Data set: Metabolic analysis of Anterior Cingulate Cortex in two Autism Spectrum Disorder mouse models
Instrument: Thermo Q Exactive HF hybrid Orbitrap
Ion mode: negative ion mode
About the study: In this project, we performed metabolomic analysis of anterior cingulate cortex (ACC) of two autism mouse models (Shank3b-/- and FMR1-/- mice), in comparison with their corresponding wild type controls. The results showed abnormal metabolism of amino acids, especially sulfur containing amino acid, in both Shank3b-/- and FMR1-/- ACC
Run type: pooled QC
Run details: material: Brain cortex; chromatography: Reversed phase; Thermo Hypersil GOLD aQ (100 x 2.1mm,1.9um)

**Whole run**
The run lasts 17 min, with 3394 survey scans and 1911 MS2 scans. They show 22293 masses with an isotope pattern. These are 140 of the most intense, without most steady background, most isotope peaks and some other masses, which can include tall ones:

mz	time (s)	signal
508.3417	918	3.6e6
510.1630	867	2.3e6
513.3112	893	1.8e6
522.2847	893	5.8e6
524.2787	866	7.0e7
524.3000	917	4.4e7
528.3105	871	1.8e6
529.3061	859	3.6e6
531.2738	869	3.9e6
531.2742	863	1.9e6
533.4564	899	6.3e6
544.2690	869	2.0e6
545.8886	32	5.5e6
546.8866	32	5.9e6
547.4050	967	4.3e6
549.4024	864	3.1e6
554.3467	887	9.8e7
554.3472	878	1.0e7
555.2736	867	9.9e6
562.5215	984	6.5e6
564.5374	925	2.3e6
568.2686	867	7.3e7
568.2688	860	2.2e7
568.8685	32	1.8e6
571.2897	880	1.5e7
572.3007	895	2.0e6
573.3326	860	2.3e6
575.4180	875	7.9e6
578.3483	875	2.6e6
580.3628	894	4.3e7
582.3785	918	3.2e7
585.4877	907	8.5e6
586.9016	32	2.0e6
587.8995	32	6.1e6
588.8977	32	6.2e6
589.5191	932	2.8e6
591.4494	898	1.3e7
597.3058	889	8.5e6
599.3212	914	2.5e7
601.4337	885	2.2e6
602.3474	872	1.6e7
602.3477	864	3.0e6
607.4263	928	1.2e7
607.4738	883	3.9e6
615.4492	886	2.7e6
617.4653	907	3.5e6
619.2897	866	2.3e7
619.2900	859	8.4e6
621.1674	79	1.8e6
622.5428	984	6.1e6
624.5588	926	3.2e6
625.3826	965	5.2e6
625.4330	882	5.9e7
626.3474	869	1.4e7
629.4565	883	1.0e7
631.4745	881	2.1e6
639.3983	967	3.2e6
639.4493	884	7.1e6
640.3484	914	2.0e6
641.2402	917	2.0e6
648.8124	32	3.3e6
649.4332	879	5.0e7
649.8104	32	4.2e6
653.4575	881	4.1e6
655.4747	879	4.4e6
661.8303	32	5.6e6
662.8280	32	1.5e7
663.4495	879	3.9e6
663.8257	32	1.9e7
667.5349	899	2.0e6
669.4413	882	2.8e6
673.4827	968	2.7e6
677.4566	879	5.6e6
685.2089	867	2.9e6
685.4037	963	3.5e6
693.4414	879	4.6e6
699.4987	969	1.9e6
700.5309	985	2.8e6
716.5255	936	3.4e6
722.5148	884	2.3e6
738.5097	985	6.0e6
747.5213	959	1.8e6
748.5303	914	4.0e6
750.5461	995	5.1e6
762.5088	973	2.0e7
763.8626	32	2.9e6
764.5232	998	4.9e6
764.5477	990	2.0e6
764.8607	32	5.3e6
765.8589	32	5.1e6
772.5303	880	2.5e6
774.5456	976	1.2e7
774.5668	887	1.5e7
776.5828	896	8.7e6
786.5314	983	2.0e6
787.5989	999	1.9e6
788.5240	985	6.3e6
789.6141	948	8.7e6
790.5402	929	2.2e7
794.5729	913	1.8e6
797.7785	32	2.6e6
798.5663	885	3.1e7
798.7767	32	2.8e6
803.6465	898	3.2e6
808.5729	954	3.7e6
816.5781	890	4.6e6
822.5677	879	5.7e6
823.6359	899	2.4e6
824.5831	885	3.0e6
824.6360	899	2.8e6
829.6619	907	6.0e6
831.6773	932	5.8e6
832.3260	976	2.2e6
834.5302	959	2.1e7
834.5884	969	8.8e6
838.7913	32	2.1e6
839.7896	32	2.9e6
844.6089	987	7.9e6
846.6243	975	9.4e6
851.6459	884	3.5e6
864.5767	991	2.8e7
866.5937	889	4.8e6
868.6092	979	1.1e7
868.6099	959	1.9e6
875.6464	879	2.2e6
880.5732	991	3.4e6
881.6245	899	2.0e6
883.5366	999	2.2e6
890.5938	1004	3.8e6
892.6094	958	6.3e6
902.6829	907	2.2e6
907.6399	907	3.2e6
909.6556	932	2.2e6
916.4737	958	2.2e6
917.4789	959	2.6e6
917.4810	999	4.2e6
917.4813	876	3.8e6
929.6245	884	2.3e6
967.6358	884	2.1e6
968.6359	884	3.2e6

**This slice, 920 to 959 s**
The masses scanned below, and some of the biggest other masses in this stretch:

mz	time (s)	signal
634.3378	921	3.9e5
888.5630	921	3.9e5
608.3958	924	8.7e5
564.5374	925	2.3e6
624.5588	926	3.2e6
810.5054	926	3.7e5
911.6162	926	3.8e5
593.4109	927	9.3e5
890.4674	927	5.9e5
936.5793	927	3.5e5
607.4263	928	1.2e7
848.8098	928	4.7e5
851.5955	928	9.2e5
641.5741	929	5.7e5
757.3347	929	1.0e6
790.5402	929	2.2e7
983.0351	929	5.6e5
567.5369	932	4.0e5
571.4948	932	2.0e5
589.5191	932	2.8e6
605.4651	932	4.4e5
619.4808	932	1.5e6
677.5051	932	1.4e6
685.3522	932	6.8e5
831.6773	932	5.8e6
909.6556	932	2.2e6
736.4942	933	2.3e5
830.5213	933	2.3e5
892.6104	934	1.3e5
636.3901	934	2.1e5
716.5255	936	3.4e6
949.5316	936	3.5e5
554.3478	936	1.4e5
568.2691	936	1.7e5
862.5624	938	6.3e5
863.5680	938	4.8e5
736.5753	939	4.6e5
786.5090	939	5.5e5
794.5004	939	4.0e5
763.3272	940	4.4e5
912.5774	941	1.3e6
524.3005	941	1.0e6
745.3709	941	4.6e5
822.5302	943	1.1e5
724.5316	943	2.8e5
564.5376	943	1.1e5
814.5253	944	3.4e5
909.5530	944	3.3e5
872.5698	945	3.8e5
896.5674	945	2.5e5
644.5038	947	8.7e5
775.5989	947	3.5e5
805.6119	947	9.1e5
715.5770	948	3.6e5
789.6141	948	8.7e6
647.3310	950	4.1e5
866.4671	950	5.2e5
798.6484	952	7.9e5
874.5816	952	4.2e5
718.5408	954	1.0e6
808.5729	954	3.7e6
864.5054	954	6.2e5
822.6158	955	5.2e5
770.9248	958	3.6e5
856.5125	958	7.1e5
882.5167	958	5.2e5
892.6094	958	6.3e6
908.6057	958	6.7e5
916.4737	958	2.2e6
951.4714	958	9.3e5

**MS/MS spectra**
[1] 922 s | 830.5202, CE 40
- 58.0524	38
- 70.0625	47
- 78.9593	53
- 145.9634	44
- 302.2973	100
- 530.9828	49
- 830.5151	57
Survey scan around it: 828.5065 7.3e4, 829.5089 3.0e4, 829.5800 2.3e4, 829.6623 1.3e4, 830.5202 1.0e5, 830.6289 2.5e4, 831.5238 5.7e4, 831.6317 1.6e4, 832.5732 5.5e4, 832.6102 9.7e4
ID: Ion formula probably C41H76F3NO10P-. This ion alone may not settle the call.

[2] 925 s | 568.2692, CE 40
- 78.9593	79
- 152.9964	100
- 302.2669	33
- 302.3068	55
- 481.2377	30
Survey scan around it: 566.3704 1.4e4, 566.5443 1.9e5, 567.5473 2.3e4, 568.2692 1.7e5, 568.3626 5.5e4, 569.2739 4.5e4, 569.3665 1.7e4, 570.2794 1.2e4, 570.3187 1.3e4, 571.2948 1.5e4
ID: Probably LPS 22:6, C28H44NO9P, as [M-H]-.
Peak assignments: 481.2377 C25H38O7P- loss of C3H5NO2; 152.9964 C3H6O5P-; 78.9593 O3P-

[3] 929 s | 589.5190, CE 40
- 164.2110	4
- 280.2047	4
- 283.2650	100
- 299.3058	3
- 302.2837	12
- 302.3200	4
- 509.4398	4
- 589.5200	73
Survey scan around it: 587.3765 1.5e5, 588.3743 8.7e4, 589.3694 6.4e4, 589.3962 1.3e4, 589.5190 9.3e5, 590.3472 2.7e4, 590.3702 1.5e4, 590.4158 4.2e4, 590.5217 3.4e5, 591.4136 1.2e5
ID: Ion formula C36H70NaO4-; adduct and structure open. This ion alone may not settle the call.
Peak assignments: 589.5200 C36H70NaO4- precursor; 283.2650 C18H35O2-

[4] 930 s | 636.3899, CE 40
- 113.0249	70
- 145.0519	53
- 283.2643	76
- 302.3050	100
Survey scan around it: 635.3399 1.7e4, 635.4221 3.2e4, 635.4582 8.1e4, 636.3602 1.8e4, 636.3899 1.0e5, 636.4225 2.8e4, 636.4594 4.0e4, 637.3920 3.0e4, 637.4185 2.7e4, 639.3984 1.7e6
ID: Ion formula C31H59NO10P-; adduct and structure open. This scan alone may not settle the call.
Peak assignments: 283.2643 C18H35O2-; 145.0519 C6H9O4-; 113.0249 C5H5O3-

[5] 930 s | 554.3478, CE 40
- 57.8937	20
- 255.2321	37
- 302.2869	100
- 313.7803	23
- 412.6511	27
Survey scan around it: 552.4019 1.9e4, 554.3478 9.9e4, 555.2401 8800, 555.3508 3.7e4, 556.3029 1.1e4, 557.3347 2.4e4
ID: Ion formula C26H53NO9P-; adduct and structure open.

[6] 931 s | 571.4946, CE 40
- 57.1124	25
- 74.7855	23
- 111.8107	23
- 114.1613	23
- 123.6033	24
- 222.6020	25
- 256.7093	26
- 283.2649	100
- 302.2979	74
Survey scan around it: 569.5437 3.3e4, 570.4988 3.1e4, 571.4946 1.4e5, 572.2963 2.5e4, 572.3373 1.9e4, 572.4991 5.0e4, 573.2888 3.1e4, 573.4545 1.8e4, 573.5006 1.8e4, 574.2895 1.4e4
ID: Ion formula probably C34H67O6-.
Peak assignments: 302.2979 C22H38-•; 283.2649 C18H35O2-

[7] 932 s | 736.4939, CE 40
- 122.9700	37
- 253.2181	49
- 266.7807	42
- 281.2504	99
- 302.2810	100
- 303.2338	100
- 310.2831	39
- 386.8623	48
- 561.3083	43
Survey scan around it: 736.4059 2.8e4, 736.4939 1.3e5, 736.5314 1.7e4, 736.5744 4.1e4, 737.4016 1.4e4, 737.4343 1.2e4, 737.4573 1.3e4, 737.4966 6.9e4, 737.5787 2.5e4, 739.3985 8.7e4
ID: C41H71NO8P-; most likely C41H72NO8P as [M-H]-. No structure assigned.

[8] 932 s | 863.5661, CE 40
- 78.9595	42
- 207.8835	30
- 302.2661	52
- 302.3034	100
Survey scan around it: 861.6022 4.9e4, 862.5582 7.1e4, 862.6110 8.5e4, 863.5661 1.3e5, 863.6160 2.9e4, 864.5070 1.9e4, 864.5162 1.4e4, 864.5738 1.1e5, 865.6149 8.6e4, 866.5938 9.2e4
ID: Ion formula C48H81NO10P-; adduct and structure open. What was isolated is the M+1 isotope of that ion.

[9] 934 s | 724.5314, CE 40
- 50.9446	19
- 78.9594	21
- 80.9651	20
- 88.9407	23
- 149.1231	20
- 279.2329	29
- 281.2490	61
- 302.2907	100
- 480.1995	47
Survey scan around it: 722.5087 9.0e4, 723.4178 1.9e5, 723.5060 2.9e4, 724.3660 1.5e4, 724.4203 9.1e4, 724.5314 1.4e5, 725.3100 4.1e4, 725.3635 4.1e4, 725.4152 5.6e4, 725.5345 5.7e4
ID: Ion formula probably C41H75NO7P-. Some main peaks are unassigned, so the spectrum may be mixed.

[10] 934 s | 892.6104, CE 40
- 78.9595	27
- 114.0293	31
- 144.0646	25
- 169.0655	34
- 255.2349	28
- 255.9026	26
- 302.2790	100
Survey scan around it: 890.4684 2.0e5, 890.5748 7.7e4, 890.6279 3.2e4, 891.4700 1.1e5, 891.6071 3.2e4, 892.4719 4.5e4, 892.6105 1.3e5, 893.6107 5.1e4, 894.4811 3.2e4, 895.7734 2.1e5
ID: Ion formula probably C50H87NO10P-. This scan alone may not settle the call. Some main peaks are unassigned, so the spectrum may be mixed.

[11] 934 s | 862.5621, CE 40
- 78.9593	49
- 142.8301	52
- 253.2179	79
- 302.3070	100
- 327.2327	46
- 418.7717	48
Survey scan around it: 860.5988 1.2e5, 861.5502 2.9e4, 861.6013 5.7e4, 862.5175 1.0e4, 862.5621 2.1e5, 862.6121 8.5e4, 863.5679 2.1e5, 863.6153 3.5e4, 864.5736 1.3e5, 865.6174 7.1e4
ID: Tentatively the lipid PE 42:7 (C47H80NO8P, [M+HCOO]-).
Peak assignments: 327.2327 C22H31O2-; 302.3070 C18H40NO2-; 253.2179 C16H29O2-; 78.9593 O3P-

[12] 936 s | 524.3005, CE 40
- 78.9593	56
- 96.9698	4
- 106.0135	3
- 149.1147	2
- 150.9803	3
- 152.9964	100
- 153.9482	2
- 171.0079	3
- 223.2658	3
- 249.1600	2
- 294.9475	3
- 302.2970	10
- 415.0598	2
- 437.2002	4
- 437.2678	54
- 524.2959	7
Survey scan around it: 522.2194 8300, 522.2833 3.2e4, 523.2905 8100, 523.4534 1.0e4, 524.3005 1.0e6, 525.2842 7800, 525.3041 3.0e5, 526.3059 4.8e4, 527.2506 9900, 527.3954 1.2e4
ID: Probably LPS 18:0, C24H48NO9P, as [M-H]-.
Peak assignments: 524.2959 C24H47NO9P- precursor; 437.2678 C21H42O7P- loss of C3H5NO2; 152.9964 C3H6O5P-; 96.9698 H2O4P-; 78.9593 O3P-

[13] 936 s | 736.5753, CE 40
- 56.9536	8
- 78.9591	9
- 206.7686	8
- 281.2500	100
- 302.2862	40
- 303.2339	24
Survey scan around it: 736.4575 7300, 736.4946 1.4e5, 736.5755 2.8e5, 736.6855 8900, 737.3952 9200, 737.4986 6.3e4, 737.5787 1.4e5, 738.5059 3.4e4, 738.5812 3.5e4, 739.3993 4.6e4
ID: Ion formula probably C43H78NO8-. This scan alone may not settle the call.
Peak assignments: 303.2339 C20H31O2-; 302.2862 C21H36N-; 281.2500 C18H33O2-

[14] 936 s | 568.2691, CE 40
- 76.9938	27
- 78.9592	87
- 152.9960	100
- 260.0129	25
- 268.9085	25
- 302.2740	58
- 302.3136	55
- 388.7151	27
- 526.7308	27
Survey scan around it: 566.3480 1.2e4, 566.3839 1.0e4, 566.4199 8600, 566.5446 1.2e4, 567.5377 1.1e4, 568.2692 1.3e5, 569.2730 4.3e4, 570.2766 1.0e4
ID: Tentatively the lipid LPS 22:6 (C28H44NO9P, [M-H]-).

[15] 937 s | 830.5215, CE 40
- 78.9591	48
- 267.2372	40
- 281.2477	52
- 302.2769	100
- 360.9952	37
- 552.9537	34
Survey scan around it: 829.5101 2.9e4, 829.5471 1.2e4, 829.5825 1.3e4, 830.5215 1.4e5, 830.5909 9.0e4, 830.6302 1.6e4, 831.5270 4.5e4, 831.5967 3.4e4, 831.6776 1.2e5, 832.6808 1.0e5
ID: Ion formula probably C41H76F3NO10P-. This ion alone may not settle the call.
Peak assignments: 281.2477 C16H32F3-; 78.9591 O3P-

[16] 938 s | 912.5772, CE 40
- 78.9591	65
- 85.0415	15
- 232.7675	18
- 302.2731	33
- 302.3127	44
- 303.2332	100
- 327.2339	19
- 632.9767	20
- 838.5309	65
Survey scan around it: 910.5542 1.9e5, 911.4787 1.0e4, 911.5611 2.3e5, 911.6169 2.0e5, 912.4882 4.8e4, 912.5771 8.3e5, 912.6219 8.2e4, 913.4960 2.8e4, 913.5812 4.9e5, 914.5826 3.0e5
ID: Ion formula probably C52H83NO10P-. This scan alone may not settle the call.

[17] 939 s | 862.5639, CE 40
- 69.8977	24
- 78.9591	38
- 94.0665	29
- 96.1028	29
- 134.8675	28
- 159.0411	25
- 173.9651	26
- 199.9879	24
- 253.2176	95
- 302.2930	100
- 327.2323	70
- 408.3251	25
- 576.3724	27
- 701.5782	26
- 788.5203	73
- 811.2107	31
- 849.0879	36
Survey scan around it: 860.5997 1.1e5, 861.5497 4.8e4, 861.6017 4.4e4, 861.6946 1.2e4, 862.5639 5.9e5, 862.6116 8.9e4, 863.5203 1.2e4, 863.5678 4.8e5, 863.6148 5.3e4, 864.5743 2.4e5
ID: Ion formula probably C48H81NO10P-.

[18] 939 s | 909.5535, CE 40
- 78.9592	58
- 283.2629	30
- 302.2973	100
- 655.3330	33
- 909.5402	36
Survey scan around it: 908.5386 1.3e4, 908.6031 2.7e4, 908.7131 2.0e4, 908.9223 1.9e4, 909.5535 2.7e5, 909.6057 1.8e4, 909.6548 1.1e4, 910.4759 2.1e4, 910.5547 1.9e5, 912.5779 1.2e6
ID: Ion formula probably C49H82O13P-. This scan alone may not settle the call.

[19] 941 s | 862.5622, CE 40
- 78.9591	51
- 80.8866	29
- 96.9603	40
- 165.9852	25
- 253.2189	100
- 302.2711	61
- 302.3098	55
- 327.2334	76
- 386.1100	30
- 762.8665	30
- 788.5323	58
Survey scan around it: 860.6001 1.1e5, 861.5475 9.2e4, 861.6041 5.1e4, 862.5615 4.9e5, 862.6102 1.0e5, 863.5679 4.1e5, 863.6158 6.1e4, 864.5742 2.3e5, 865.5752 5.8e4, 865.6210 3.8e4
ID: C48H81NO10P-; most likely C46H78NO8P as [M+CH3COO]-. No structure assigned. Likely class: Glycerophospholipids.
Peak assignments: 327.2334 C22H31O2-; 302.2711 C17H36NO3-; 253.2189 C16H29O2-; 78.9591 O3P-

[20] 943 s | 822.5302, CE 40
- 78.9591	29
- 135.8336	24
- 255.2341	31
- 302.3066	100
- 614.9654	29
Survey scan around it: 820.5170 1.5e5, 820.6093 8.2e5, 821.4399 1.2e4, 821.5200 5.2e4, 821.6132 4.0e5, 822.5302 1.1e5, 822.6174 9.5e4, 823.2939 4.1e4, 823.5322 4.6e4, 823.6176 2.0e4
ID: Tentatively the lipid PE 38:6 (C43H74NO8P, [M+CH3COO]-). This ion alone may not settle the call.
Peak assignments: 302.3066 C18H40NO2-; 255.2341 C16H31O2-; 78.9591 O3P-

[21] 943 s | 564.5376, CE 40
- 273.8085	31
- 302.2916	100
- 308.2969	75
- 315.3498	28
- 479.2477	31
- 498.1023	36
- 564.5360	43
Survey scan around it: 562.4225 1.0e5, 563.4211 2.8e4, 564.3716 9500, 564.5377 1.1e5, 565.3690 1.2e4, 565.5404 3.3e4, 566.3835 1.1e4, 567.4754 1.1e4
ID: Ion formula probably C36H70NO3-. Some main peaks are unassigned, so the spectrum may be mixed.

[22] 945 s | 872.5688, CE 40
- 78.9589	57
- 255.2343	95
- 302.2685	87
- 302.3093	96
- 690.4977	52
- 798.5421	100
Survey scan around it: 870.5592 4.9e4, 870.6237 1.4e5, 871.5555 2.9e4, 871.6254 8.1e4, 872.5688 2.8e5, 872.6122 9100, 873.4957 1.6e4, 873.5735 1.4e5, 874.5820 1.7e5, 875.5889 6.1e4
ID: Ion formula probably C46H83NO12P-.

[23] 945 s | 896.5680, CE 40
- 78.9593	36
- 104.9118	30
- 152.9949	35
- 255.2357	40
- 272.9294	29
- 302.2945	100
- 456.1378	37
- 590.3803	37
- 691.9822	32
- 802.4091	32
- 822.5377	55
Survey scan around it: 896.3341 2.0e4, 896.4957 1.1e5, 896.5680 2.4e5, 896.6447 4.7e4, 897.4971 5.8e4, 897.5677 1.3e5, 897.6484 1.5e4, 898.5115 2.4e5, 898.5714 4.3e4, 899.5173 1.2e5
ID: Ion formula probably C48H83NO12P-. Some main peaks are unassigned, so the spectrum may be mixed.

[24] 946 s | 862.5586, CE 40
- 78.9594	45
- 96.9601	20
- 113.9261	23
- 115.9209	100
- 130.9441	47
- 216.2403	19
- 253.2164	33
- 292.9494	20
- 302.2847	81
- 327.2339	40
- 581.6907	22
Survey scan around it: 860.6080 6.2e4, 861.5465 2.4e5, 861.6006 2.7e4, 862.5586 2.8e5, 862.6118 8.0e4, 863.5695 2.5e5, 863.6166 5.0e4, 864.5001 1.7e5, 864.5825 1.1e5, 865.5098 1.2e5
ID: Ion formula probably C48H81NO10P-. This scan alone may not settle the call. Some main peaks are unassigned, so the spectrum may be mixed.

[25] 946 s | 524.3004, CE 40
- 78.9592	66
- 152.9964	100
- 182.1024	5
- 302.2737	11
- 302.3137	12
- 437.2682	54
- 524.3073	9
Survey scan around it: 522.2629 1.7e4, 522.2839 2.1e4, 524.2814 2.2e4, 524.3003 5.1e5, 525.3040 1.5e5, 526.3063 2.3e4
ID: Probably LPS 18:0, C24H48NO9P, as [M-H]-.
Peak assignments: 437.2682 C21H42O7P- loss of C3H5NO2; 152.9964 C3H6O5P-; 78.9592 O3P-

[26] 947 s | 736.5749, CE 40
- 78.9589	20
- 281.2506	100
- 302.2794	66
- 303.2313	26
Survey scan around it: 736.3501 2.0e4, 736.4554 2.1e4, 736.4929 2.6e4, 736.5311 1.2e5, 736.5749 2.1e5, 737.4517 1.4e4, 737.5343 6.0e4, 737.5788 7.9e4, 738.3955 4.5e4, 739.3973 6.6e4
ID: Ion formula probably C43H78NO8-. This scan alone may not settle the call.

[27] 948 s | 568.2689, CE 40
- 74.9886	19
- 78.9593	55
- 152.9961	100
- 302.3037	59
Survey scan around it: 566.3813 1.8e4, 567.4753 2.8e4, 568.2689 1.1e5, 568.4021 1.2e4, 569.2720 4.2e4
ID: Ion formula probably C28H43NO9P-. This scan alone may not settle the call.
Peak assignments: 152.9961 C3H6O5P-; 78.9593 O3P-

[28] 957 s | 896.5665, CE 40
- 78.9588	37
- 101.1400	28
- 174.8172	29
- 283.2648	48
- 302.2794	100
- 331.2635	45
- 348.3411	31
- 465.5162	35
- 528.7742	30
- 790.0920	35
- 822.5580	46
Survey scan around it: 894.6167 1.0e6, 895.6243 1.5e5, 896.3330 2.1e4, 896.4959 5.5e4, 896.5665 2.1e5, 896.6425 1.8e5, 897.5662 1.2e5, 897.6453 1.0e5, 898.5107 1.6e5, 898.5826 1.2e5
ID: Ion formula probably C48H83NO12P-. This scan alone may not settle the call. Some main peaks are unassigned, so the spectrum may be mixed. The spectrum may be mixed.

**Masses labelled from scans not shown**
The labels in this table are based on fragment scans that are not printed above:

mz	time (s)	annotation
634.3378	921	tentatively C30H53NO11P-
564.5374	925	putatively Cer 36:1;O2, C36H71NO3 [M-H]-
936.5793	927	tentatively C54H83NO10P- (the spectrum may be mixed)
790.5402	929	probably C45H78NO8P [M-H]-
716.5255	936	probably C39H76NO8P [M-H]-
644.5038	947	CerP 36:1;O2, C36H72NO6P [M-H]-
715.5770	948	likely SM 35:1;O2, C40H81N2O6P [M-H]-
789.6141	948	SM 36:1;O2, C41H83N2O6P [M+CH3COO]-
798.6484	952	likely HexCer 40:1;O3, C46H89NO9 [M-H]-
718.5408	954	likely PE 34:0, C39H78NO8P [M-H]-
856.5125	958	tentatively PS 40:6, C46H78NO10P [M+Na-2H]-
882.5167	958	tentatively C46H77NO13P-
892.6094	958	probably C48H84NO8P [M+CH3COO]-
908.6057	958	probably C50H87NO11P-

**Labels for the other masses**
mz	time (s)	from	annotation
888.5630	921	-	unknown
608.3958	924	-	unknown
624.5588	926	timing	probably [M+CH3COO]- of the molecule that gives 564.5374 (putatively Cer 36:1;O2)
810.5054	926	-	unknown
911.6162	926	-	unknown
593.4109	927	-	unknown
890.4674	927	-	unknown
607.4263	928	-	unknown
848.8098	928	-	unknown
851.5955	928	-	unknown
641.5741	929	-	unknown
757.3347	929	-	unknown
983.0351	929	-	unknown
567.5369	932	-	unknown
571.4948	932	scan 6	tentatively C34H67O6-
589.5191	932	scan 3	probably C36H70NaO4-
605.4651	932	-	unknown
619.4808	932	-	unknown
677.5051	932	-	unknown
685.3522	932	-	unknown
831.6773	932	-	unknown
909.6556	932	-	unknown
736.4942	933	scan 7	probably C41H72NO8P [M-H]-
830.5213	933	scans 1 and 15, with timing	probably [M+CF3COO]- of the molecule that gives 716.5255 (C39H76NO8P)
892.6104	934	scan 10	tentatively C50H87NO10P- (the spectrum may be mixed)
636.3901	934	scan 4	probably C31H59NO10P-
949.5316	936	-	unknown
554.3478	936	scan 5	probably C26H53NO9P-
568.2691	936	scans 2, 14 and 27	likely LPS 22:6, C28H44NO9P [M-H]-
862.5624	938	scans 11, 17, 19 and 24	tentatively PE 42:7, C47H80NO8P [M+HCOO]-
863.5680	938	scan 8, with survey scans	probably an isotope peak of 862.5624
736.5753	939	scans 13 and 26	tentatively C43H78NO8-
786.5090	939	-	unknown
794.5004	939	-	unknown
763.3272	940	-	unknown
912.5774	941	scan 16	tentatively C52H83NO10P-
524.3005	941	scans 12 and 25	likely LPS 18:0, C24H48NO9P [M-H]-
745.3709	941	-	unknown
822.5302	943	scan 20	tentatively PE 38:6, C43H74NO8P [M+CH3COO]-
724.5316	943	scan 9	tentatively C41H75NO7P- (the spectrum may be mixed)
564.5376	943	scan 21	tentatively C36H70NO3- (the spectrum may be mixed)
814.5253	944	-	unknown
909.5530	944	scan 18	tentatively C49H82O13P-
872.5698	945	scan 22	tentatively C46H83NO12P-
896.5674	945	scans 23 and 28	tentatively C48H83NO12P- (the spectrum may be mixed)
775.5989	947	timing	probably [M+HCOO]- of the molecule that gives 789.6141 (SM 36:1;O2)
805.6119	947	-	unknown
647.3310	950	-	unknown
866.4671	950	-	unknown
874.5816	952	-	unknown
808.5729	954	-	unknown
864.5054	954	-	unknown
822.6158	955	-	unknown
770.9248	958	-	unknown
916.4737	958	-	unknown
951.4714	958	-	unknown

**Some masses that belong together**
- At 925 s, 2 masses probably come from one molecule, putatively Cer 36:1;O2 (C36H71NO3): 564.5374 [M-H]- and 624.5588 [M+CH3COO]-.
- At 936 s, 2 masses probably come from one molecule, C39H76NO8P: 716.5255 [M-H]- and 830.5213 [M+CF3COO]-.
- At 948 s, 2 masses probably come from one molecule, SM 36:1;O2 (C41H83N2O6P): 789.6141 [M+CH3COO]- and 775.5989 [M+HCOO]-.